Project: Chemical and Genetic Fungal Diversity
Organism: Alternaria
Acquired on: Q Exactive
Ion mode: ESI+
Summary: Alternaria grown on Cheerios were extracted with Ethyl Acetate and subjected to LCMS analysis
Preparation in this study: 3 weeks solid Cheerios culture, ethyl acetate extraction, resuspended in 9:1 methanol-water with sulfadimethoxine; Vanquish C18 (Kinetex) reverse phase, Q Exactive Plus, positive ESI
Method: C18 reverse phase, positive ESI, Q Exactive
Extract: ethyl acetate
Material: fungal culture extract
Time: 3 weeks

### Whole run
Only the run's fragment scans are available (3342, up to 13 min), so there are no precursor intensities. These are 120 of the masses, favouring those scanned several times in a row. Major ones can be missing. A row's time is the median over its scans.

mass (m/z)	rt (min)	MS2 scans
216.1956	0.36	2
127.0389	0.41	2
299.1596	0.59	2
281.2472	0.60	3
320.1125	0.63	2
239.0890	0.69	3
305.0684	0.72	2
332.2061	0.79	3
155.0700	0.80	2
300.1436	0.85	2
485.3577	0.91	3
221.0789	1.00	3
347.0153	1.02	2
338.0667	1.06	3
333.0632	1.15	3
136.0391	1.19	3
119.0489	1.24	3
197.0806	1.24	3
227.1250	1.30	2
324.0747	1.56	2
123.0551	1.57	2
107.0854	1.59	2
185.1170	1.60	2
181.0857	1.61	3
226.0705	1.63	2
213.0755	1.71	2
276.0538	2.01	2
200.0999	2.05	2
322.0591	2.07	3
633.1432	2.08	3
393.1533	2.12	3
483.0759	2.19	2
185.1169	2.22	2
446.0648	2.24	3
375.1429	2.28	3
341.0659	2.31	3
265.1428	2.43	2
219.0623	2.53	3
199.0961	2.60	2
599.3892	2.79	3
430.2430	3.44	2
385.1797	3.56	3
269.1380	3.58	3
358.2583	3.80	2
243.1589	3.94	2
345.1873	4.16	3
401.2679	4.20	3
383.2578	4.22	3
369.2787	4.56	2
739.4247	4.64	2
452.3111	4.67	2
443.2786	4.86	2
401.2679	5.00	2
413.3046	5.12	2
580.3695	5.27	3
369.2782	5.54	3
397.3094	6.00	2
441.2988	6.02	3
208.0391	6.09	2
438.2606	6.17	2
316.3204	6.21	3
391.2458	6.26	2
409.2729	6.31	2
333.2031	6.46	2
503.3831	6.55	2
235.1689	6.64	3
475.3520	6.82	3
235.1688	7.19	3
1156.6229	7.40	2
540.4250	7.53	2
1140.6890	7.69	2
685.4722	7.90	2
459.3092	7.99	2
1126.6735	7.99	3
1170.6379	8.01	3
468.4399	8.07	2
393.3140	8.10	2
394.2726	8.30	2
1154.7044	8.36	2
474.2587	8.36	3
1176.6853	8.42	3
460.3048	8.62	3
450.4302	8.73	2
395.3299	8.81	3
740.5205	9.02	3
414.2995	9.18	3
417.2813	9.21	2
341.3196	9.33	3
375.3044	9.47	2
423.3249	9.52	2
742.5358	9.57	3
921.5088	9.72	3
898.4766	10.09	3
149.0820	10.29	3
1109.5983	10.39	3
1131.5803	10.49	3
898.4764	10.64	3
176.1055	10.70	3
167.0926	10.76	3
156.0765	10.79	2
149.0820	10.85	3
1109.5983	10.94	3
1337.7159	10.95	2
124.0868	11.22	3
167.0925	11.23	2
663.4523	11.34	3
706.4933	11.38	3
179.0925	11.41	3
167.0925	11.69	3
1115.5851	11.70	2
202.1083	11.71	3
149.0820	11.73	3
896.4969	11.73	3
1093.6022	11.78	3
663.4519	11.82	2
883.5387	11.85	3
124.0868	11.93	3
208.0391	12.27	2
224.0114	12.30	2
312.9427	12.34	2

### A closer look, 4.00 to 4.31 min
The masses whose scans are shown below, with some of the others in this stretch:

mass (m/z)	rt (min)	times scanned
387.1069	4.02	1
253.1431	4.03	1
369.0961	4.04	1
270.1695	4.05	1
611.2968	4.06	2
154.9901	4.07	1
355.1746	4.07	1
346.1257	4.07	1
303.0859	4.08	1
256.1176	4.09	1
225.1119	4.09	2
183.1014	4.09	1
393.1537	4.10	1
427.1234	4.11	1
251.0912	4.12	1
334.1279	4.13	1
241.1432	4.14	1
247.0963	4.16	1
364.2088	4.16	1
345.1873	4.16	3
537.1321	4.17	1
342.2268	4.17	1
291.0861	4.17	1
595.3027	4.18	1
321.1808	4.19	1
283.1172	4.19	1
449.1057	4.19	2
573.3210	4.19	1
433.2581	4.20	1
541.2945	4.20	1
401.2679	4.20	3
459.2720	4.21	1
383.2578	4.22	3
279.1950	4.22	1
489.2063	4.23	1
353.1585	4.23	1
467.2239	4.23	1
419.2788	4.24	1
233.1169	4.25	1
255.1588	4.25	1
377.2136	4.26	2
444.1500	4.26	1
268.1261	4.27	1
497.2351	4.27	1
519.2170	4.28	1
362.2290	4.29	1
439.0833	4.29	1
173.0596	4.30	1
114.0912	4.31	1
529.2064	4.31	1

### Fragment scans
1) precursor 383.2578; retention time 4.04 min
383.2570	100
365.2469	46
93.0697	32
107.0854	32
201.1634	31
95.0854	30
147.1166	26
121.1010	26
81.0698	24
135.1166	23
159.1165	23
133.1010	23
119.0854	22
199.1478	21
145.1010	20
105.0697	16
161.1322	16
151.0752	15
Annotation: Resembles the [M+H]+ spectrum of 9-acetyl-17-hydroxy-10,14-dimethyl-20-oxahexacyclo[11.9.0.0<2,10>.0<4,9>.0<14, 19>.0<19,21>]docosane (CC(=O)C12CCCCC1CC1C3CC4OC45CC(O)CCC5(C)C3CCC12C, m/z 387.2894); the precursor differs by -H4. Likely C25H34O3, observed as [M+H]+. Probably four fewer hydrogens (two more double bonds or rings); the site is not known. The scaffold is a hypothesis.
Assigned peaks: 81.0698: C6H9+; 93.0697: C7H9+; 95.0854: C7H11+; 105.0697: C8H9+; 107.0854: C8H11+; 119.0854: C9H11+; 121.1010: C9H13+; 133.1010: C10H13+; 135.1166: C10H15+; 145.1010: C11H13+; 147.1166: C11H15+; 159.1165: C12H15+; 161.1322: C12H17+; 199.1478: C15H19+ (loss of C10H16O3); 201.1634: C15H21+ (loss of C10H14O3); 365.2469: C25H33O2+ (loss of H2O); 383.2570: precursor

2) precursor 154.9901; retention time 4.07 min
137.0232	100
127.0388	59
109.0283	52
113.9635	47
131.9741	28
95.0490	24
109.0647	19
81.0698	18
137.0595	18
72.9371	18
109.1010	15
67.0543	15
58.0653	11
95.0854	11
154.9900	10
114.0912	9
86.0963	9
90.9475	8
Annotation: Probably not a sample metabolite as such: iron adduct ion, FeC4H7N2O+.

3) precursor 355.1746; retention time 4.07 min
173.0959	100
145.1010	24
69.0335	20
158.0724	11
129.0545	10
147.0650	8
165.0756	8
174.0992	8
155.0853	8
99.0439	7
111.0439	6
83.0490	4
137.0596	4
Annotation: Ion C18H27O7+, likely [M+H]+ of C18H26O7; structure open.
Assigned peaks: 69.0335: C4H5O+; 83.0490: C5H7O+; 99.0439: C5H7O2+; 111.0439: C6H7O2+; 129.0545: C6H9O3+; 137.0596: C8H9O2+; 145.1010: C11H13+; 147.0650: C6H11O4+; 155.0853: C12H11+; 158.0724: C11H10O+•; 165.0756: C6H13O5+ (loss of C12H14O2); 173.0959: C12H13O+ (loss of C6H14O6)

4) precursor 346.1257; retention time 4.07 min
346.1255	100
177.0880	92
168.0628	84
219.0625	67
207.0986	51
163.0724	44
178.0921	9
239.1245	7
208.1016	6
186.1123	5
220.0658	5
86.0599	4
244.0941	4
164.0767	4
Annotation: Ion C16H21NNaO6+, likely [M+Na]+ of C16H21NO6; structure open.
Assigned peaks: 86.0599: C4H8NO+; 163.0724: C8H12NaO2+ (loss of C8H9NO4); 168.0628: C6H11NNaO3+ (loss of C10H10O3); 177.0880: C9H14NaO2+ (loss of C7H7NO4); 186.1123: C9H16NO3+ (loss of C7H5NaO3); 207.0986: C10H16NaO3+ (loss of C6H5NO3); 219.0625: C10H12NaO4+ (loss of C6H9NO2); 244.0941: C12H15NNaO3+ (loss of C4H6O3); 346.1255: precursor

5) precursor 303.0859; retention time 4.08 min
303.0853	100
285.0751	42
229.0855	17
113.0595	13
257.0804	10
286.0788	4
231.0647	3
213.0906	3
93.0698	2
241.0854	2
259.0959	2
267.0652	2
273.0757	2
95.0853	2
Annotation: Ion C16H15O6+, likely [M+H]+ of C16H14O6; structure open.
Assigned peaks: 93.0698: C7H9+; 113.0595: C6H9O2+ (loss of C10H6O4); 213.0906: C14H13O2+ (loss of C2H2O4); 229.0855: C14H13O3+ (loss of C2H2O3); 231.0647: C13H11O4+ (loss of C3H4O2); 241.0854: C15H13O3+ (loss of CH2O3); 257.0804: C15H13O4+ (loss of CH2O2); 259.0959: C15H15O4+ (loss of CO2); 267.0652: C16H11O4+ (loss of 2 H2O); 273.0757: C15H13O5+ (loss of CH2O); 285.0751: C16H13O5+ (loss of H2O); 303.0853: precursor

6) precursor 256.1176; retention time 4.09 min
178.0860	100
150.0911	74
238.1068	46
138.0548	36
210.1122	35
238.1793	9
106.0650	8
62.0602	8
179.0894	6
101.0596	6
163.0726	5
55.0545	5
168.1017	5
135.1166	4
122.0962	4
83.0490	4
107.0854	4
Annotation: Ion C12H18NO5+, likely [M+H]+ of C12H17NO5; structure open.
Assigned peaks: 55.0545: C4H7+; 62.0602: C2H8NO+ (loss of C10H10O4); 83.0490: C5H7O+ (loss of C7H11NO4); 101.0596: C5H9O2+ (loss of C7H9NO3); 106.0650: C7H8N+ (loss of C5H10O5); 107.0854: C8H11+ (loss of C4H7NO5); 122.0962: C8H12N+ (loss of C4H6O5); 135.1166: C10H15+ (loss of C2H3NO5); 138.0548: C7H8NO2+ (loss of C5H10O3); 150.0911: C9H12NO+ (loss of C3H6O4); 168.1017: C9H14NO2+ (loss of C3H4O3); 178.0860: C10H12NO2+ (loss of C2H6O3); 210.1122: C11H16NO3+ (loss of CH2O2); 238.1068: C12H16NO4+ (loss of H2O)

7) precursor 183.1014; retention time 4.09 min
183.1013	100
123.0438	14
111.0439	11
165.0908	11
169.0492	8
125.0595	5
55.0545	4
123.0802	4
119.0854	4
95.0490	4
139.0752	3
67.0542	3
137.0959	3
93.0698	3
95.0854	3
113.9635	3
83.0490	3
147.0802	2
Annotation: The ion is C10H15O3+.
Assigned peaks: 55.0545: C4H7+ (loss of C6H8O3); 67.0542: C5H7+ (loss of C5H8O3); 83.0490: C5H7O+ (loss of C5H8O2); 93.0698: C7H9+ (loss of C3H6O3); 95.0490: C6H7O+ (loss of C4H8O2); 95.0854: C7H11+ (loss of C3H4O3); 111.0439: C6H7O2+ (loss of C4H8O); 119.0854: C9H11+ (loss of CH2O2 + H2O); 123.0438: C7H7O2+ (loss of C3H8O); 123.0802: C8H11O+ (loss of C2H4O2); 125.0595: C7H9O2+ (loss of C3H6O); 137.0959: C9H13O+ (loss of CH2O2); 139.0752: C8H11O2+ (loss of C2H4O); 147.0802: C10H11O+ (loss of 2 H2O); 165.0908: C10H13O2+ (loss of H2O); 183.1013: precursor

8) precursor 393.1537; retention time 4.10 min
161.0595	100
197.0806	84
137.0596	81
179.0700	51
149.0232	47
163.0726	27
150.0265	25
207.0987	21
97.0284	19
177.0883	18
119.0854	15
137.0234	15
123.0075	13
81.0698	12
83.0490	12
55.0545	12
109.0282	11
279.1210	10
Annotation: Possibly a dimer of the ion at 197.0806. Low-mass fragments fit 119.0854 C9H11+, 109.0282 C6H5O2+, 97.0284 C5H5O2+, 83.0490 C5H7O+, 81.0698 C6H9+, 55.0545 C4H7+. Formula: undetermined. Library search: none.

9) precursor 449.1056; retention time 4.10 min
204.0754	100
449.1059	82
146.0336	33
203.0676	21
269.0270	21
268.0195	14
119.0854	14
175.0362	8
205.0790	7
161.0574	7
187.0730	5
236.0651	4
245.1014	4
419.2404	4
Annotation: Ion C20H26NaO6S2+, likely [M+Na]+ of C20H26O6S2; structure open.
Assigned peaks: 119.0854: C9H11+; 146.0336: C7H7NaO2+•; 161.0574: C8H10NaO2+; 175.0362: C8H8NaO3+; 187.0730: C10H12NaO2+; 203.0676: C10H12NaO3+; 204.0754: C10H13NaO3+•; 245.1014: C11H17O6+; 268.0195: C10H13NaO3S2+•; 269.0270: C10H14NaO3S2+ (loss of C10H12O3); 449.1059: precursor

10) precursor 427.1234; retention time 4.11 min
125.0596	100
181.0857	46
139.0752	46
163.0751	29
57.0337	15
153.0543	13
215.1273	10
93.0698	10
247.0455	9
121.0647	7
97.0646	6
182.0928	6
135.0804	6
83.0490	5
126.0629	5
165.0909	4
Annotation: Elutes with scan 9, and the two masses fit one molecule, C20H26O6S2, as [M+Na]+ there and [M+H]+ here. So this ion is probably C20H27O6S2+.
Assigned peaks: 57.0337: C3H5O+; 83.0490: C5H7O+; 93.0698: C7H9+; 97.0646: C6H9O+; 121.0647: C8H9O+; 125.0596: C7H9O2+; 135.0804: C9H11O+; 139.0752: C8H11O2+; 153.0543: C8H9O3+; 163.0751: C10H11O2+; 165.0909: C10H13O2+; 181.0857: C10H13O3+; 215.1273: C11H19O4+; 247.0455: C10H15O3S2+ (loss of C10H12O3)

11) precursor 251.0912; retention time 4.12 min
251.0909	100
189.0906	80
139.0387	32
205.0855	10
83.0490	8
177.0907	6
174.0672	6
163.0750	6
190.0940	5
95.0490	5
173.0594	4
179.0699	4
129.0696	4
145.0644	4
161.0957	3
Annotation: Ion C13H15O5+, likely [M+H]+ of C13H14O5; structure open.
Assigned peaks: 83.0490: C5H7O+ (loss of C8H8O4); 95.0490: C6H7O+ (loss of C7H8O4); 129.0696: C10H9+ (loss of C3H6O5); 139.0387: C7H7O3+ (loss of C6H8O2); 145.0644: C10H9O+ (loss of C3H6O4); 161.0957: C11H13O+ (loss of C2H2O4); 163.0750: C10H11O2+ (loss of C3H4O3); 173.0594: C11H9O2+ (loss of C2H6O3); 177.0907: C11H13O2+ (loss of C2H2O3); 179.0699: C10H11O3+ (loss of C3H4O2); 189.0906: C12H13O2+ (loss of CH2O3); 205.0855: C12H13O3+ (loss of CH2O2); 251.0909: precursor

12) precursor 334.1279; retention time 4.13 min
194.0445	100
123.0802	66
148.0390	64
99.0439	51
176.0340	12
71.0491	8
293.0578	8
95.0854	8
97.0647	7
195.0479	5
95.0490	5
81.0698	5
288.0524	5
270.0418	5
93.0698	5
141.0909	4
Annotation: The ion is C17H20NO6+.
Assigned peaks: 71.0491: C4H7O+; 81.0698: C6H9+; 93.0698: C7H9+; 95.0490: C6H7O+; 95.0854: C7H11+; 97.0647: C6H9O+; 99.0439: C5H7O2+; 123.0802: C8H11O+; 141.0909: C8H13O2+ (loss of C9H7NO4); 148.0390: C8H6NO2+ (loss of C9H14O4); 176.0340: C9H6NO3+ (loss of C8H14O3); 194.0445: C9H8NO4+ (loss of C8H12O2)

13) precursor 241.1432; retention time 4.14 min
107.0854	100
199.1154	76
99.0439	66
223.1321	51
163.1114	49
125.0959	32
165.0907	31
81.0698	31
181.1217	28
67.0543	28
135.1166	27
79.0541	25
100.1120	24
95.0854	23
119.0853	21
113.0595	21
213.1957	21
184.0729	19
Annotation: Neutral losses: H2O to 223.1321, C2H4O2 to 181.1217, C6H10O4 to 95.0854. Low-mass fragments fit 163.1114 C11H15O+, 135.1166 C10H15+, 125.0959 C8H13O+, 119.0853 C9H11+, 113.0595 C6H9O2+, 107.0854 C8H11+, 100.1120 C6H14N+, 99.0439 C5H7O2+, 95.0854 C7H11+, 81.0698 C6H9+, 79.0541 C6H7+, 67.0543 C5H7+. Formula: undetermined. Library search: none.

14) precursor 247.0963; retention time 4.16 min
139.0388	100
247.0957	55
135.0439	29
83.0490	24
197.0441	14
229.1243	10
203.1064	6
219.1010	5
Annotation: The ion is C14H15O4+.
Assigned peaks: 83.0490: C5H7O+ (loss of C9H8O3); 135.0439: C8H7O2+ (loss of C6H8O2); 139.0388: C7H7O3+ (loss of C7H8O); 203.1064: C13H15O2+ (loss of CO2); 219.1010: C13H15O3+ (loss of CO); 247.0957: precursor

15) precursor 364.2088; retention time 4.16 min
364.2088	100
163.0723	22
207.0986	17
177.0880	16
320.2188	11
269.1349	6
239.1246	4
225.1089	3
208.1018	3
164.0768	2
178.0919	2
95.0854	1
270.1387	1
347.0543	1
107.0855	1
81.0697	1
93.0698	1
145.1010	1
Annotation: Best ion formula, uncertain: C18H31NNaO5+. Another ion of the same compound would help confirm this.
Assigned peaks: 81.0697: C6H9+; 93.0698: C7H9+; 95.0854: C7H11+; 107.0855: C8H11+; 145.1010: C11H13+; 163.0723: C8H12NaO2+; 177.0880: C9H14NaO2+ (loss of C9H17NO3); 207.0986: C10H16NaO3+ (loss of C8H15NO2); 225.1089: C10H18NaO4+ (loss of C8H13NO); 239.1246: C11H20NaO4+ (loss of C7H11NO); 269.1349: C12H22NaO5+ (loss of C6H9N); 320.2188: C17H31NNaO3+ (loss of CO2); 364.2088: precursor

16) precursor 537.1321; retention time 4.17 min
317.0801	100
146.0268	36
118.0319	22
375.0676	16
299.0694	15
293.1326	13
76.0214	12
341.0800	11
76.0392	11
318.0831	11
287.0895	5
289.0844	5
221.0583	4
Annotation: Best ion formula, uncertain: C27H25N2O8S+.
Assigned peaks: 76.0214: C2H6NS+; 76.0392: C2H6NO2+; 118.0319: C4H8NOS+; 146.0268: C5H8NO2S+; 221.0583: C7H13N2O4S+; 293.1326: C23H17+; 375.0676: C22H15O4S+ (loss of C5H10N2O4)

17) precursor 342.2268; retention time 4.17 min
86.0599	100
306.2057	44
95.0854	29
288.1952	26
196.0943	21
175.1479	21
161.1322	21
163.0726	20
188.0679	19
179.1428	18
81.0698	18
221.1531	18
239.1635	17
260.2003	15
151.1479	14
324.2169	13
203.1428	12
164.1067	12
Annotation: Ion C18H32NO5+, likely [M+H]+ of C18H31NO5; structure open.
Assigned peaks: 81.0698: C6H9+; 86.0599: C4H8NO+; 95.0854: C7H11+; 151.1479: C11H19+ (loss of C7H13NO5); 161.1322: C12H17+ (loss of C6H15NO5); 164.1067: C10H14NO+ (loss of C8H18O4); 175.1479: C13H19+ (loss of C5H13NO5); 179.1428: C12H19O+ (loss of C6H13NO4); 221.1531: C14H21O2+ (loss of C4H11NO3); 239.1635: C14H23O3+ (loss of C4H9NO2); 260.2003: C17H26NO+; 288.1952: C18H26NO2+ (loss of 3 H2O); 306.2057: C18H28NO3+ (loss of 2 H2O); 324.2169: C18H30NO4+ (loss of H2O)

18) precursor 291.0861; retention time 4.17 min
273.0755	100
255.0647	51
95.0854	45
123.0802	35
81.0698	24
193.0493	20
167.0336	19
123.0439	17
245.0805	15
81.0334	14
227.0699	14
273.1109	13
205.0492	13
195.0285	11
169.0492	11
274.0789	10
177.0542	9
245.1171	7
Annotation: Ion C15H15O6+, likely [M+H]+ of C15H14O6; structure open.
Assigned peaks: 81.0334: C5H5O+; 81.0698: C6H9+; 95.0854: C7H11+ (loss of C8H4O6); 123.0439: C7H7O2+ (loss of C8H8O4); 123.0802: C8H11O+ (loss of C7H4O5); 167.0336: C8H7O4+ (loss of C7H8O2); 169.0492: C8H9O4+ (loss of C7H6O2); 177.0542: C10H9O3+ (loss of C5H6O3); 193.0493: C10H9O4+ (loss of C5H6O2); 195.0285: C9H7O5+ (loss of C6H8O); 205.0492: C11H9O4+ (loss of C4H6O2); 227.0699: C14H11O3+ (loss of CH2O2 + H2O); 245.0805: C14H13O4+ (loss of CH2O2); 255.0647: C15H11O4+ (loss of 2 H2O); 273.0755: C15H13O5+ (loss of H2O)

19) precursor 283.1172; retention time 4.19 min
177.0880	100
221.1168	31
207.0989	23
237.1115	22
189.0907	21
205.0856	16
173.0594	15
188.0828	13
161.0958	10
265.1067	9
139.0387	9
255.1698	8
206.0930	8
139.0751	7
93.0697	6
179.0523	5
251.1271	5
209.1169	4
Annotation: Ion C14H19O6+, likely [M+H]+ of C14H18O6; structure open. Much of the strong signal is not assigned to this ion.

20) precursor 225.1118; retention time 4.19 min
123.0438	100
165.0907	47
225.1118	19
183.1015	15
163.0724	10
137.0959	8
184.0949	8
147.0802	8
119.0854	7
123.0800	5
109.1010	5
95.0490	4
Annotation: Ion C12H17O4+, likely [M+H]+ of C12H16O4; structure open.
Assigned peaks: 95.0490: C6H7O+ (loss of C6H10O3); 109.1010: C8H13+ (loss of C4H4O4); 119.0854: C9H11+ (loss of C3H6O4); 123.0438: C7H7O2+ (loss of C5H10O2); 123.0800: C8H11O+ (loss of C4H6O3); 137.0959: C9H13O+ (loss of C3H4O3); 147.0802: C10H11O+ (loss of C2H6O3); 165.0907: C10H13O2+ (loss of C2H4O2); 183.1015: C10H15O3+ (loss of C2H2O); 225.1118: precursor

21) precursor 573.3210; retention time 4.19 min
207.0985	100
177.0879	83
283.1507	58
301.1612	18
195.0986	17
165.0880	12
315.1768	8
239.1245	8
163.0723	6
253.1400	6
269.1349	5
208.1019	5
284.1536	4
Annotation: Formula: undetermined. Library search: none.

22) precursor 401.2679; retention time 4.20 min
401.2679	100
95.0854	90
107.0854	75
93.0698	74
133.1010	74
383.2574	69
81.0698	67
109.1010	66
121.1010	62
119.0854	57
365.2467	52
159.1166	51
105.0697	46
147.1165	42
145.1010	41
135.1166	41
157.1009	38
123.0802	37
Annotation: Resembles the [M+H]+ spectrum of terpestacin (CC1=CCC2(C)C(=O)C(=O)C(=C(C)CO)C2CCC(C)C(O)CCC(C)=CCC1, m/z 403.2843); the precursor differs by -H2. That gives C25H36O4 ([M+H]+). Suggests two fewer hydrogens (one more ring or double bond). The link is tentative.
Assigned peaks: 81.0698: C6H9+; 93.0698: C7H9+; 95.0854: C7H11+; 105.0697: C8H9+; 107.0854: C8H11+; 109.1010: C8H13+; 119.0854: C9H11+; 121.1010: C9H13+; 123.0802: C8H11O+; 133.1010: C10H13+; 135.1166: C10H15+; 145.1010: C11H13+; 147.1165: C11H15+; 157.1009: C12H13+; 159.1166: C12H15+; 365.2467: C25H33O2+ (loss of 2 H2O); 383.2574: C25H35O3+ (loss of H2O); 401.2679: precursor

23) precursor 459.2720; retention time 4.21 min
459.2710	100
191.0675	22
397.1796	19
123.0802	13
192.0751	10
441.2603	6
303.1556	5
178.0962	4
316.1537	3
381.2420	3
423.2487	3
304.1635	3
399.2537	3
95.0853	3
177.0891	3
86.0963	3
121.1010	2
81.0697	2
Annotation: Low-mass fragments fit 123.0802 C8H11O+, 121.1010 C9H13+, 95.0853 C7H11+, 86.0963 C5H12N+, 81.0697 C6H9+. Formula: undetermined. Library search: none.

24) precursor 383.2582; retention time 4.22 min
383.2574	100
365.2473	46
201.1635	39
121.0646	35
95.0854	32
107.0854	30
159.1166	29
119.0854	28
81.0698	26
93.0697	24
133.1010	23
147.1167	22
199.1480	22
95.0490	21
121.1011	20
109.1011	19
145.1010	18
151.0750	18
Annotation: Comes out with scan 22, and together they fit one molecule, C25H36O4, as [M+H]+ there and [M+H-H2O]+ here. From this scan alone: Neutral losses: H2O to 365.2473. Low-mass fragments fit 159.1166 C12H15+, 147.1167 C11H15+, 145.1010 C11H13+, 133.1010 C10H13+, 121.1011 C9H13+, 121.0646 C8H9O+, 119.0854 C9H11+, 109.1011 C8H13+, 107.0854 C8H11+, 95.0854 C7H11+, 95.0490 C6H7O+, 93.0697 C7H9+, 81.0698 C6H9+. Formula: undetermined. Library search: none.

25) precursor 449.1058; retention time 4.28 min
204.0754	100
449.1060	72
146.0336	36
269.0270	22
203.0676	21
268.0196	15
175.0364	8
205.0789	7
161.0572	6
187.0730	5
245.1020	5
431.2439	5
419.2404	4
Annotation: Ion C20H26NaO6S2+, likely [M+Na]+ of C20H26O6S2; structure open.
Assigned peaks: 146.0336: C7H7NaO2+•; 161.0572: C8H10NaO2+; 175.0364: C8H8NaO3+; 187.0730: C10H12NaO2+; 203.0676: C10H12NaO3+; 204.0754: C10H13NaO3+•; 268.0196: C10H13NaO3S2+•; 269.0270: C10H14NaO3S2+ (loss of C10H12O3); 449.1060: precursor

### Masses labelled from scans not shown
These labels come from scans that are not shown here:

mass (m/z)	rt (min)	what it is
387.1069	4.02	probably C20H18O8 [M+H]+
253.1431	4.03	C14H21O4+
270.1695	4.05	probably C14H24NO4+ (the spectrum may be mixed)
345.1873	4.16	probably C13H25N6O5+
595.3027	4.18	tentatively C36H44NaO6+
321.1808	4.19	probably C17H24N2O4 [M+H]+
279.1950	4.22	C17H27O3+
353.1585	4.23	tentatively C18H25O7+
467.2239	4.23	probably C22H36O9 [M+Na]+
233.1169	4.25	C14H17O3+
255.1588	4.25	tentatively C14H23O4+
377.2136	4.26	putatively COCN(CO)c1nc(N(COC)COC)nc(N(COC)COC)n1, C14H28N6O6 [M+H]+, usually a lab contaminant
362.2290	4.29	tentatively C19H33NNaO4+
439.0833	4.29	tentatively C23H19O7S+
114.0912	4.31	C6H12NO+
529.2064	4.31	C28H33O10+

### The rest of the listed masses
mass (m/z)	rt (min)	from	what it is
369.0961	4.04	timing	probably [M+H-H2O]+ of the molecule that gives 387.1069 (C20H18O8)
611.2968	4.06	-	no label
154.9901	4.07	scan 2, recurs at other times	probably an iron adduct ion (perhaps background, or a peak's tail)
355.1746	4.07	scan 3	probably C18H26O7 [M+H]+
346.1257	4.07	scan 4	probably C16H21NO6 [M+Na]+
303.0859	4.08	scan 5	probably C16H14O6 [M+H]+
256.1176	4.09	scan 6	probably C12H17NO5 [M+H]+
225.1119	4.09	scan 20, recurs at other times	probably C12H16O4 [M+H]+ (perhaps background, or a peak's tail)
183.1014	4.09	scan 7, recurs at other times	C10H15O3+ (perhaps background, or a peak's tail)
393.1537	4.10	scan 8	no label
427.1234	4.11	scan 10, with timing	probably [M+H]+ of the molecule that gives 449.1057 (C20H26O6S2)
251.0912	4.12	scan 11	probably C13H14O5 [M+H]+
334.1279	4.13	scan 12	C17H20NO6+
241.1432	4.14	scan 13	no label
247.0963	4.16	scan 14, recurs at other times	C14H15O4+ (perhaps background, or a peak's tail)
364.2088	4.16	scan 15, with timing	probably [M+Na]+ of the molecule that gives 342.2268 (C18H31NO5)
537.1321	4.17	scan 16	tentatively C27H25N2O8S+
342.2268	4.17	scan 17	probably C18H31NO5 [M+H]+
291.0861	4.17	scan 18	probably C15H14O6 [M+H]+
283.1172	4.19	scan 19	probably C14H18O6 [M+H]+ (the spectrum may be mixed)
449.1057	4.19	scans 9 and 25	probably C20H26O6S2 [M+Na]+
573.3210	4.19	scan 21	no label
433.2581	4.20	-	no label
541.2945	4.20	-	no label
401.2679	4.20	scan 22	probably C25H36O4 [M+H]+
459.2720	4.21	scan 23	no label
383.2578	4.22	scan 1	probably C25H34O3 [M+H]+
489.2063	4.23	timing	probably [M+2Na-H]+ of the molecule that gives 467.2239 (C22H36O9)
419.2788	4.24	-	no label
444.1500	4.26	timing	probably [M+NH4]+ of the molecule that gives 449.1057 (C20H26O6S2)
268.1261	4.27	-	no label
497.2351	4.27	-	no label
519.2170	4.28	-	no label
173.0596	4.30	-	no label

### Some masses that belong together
- At 4.02 min, 2 masses probably come from one molecule, C20H18O8: 387.1069 [M+H]+ and 369.0961 [M+H-H2O]+.
- At 4.17 min, 2 masses probably come from one molecule, C18H31NO5: 342.2268 [M+H]+ and 364.2088 [M+Na]+.
- At 4.19 min, 3 masses probably come from one molecule, C20H26O6S2: 449.1057 [M+Na]+, 427.1234 [M+H]+ and 444.1500 [M+NH4]+.
- At 4.23 min, 2 masses probably come from one molecule, C22H36O9: 467.2239 [M+Na]+ and 489.2063 [M+2Na-H]+.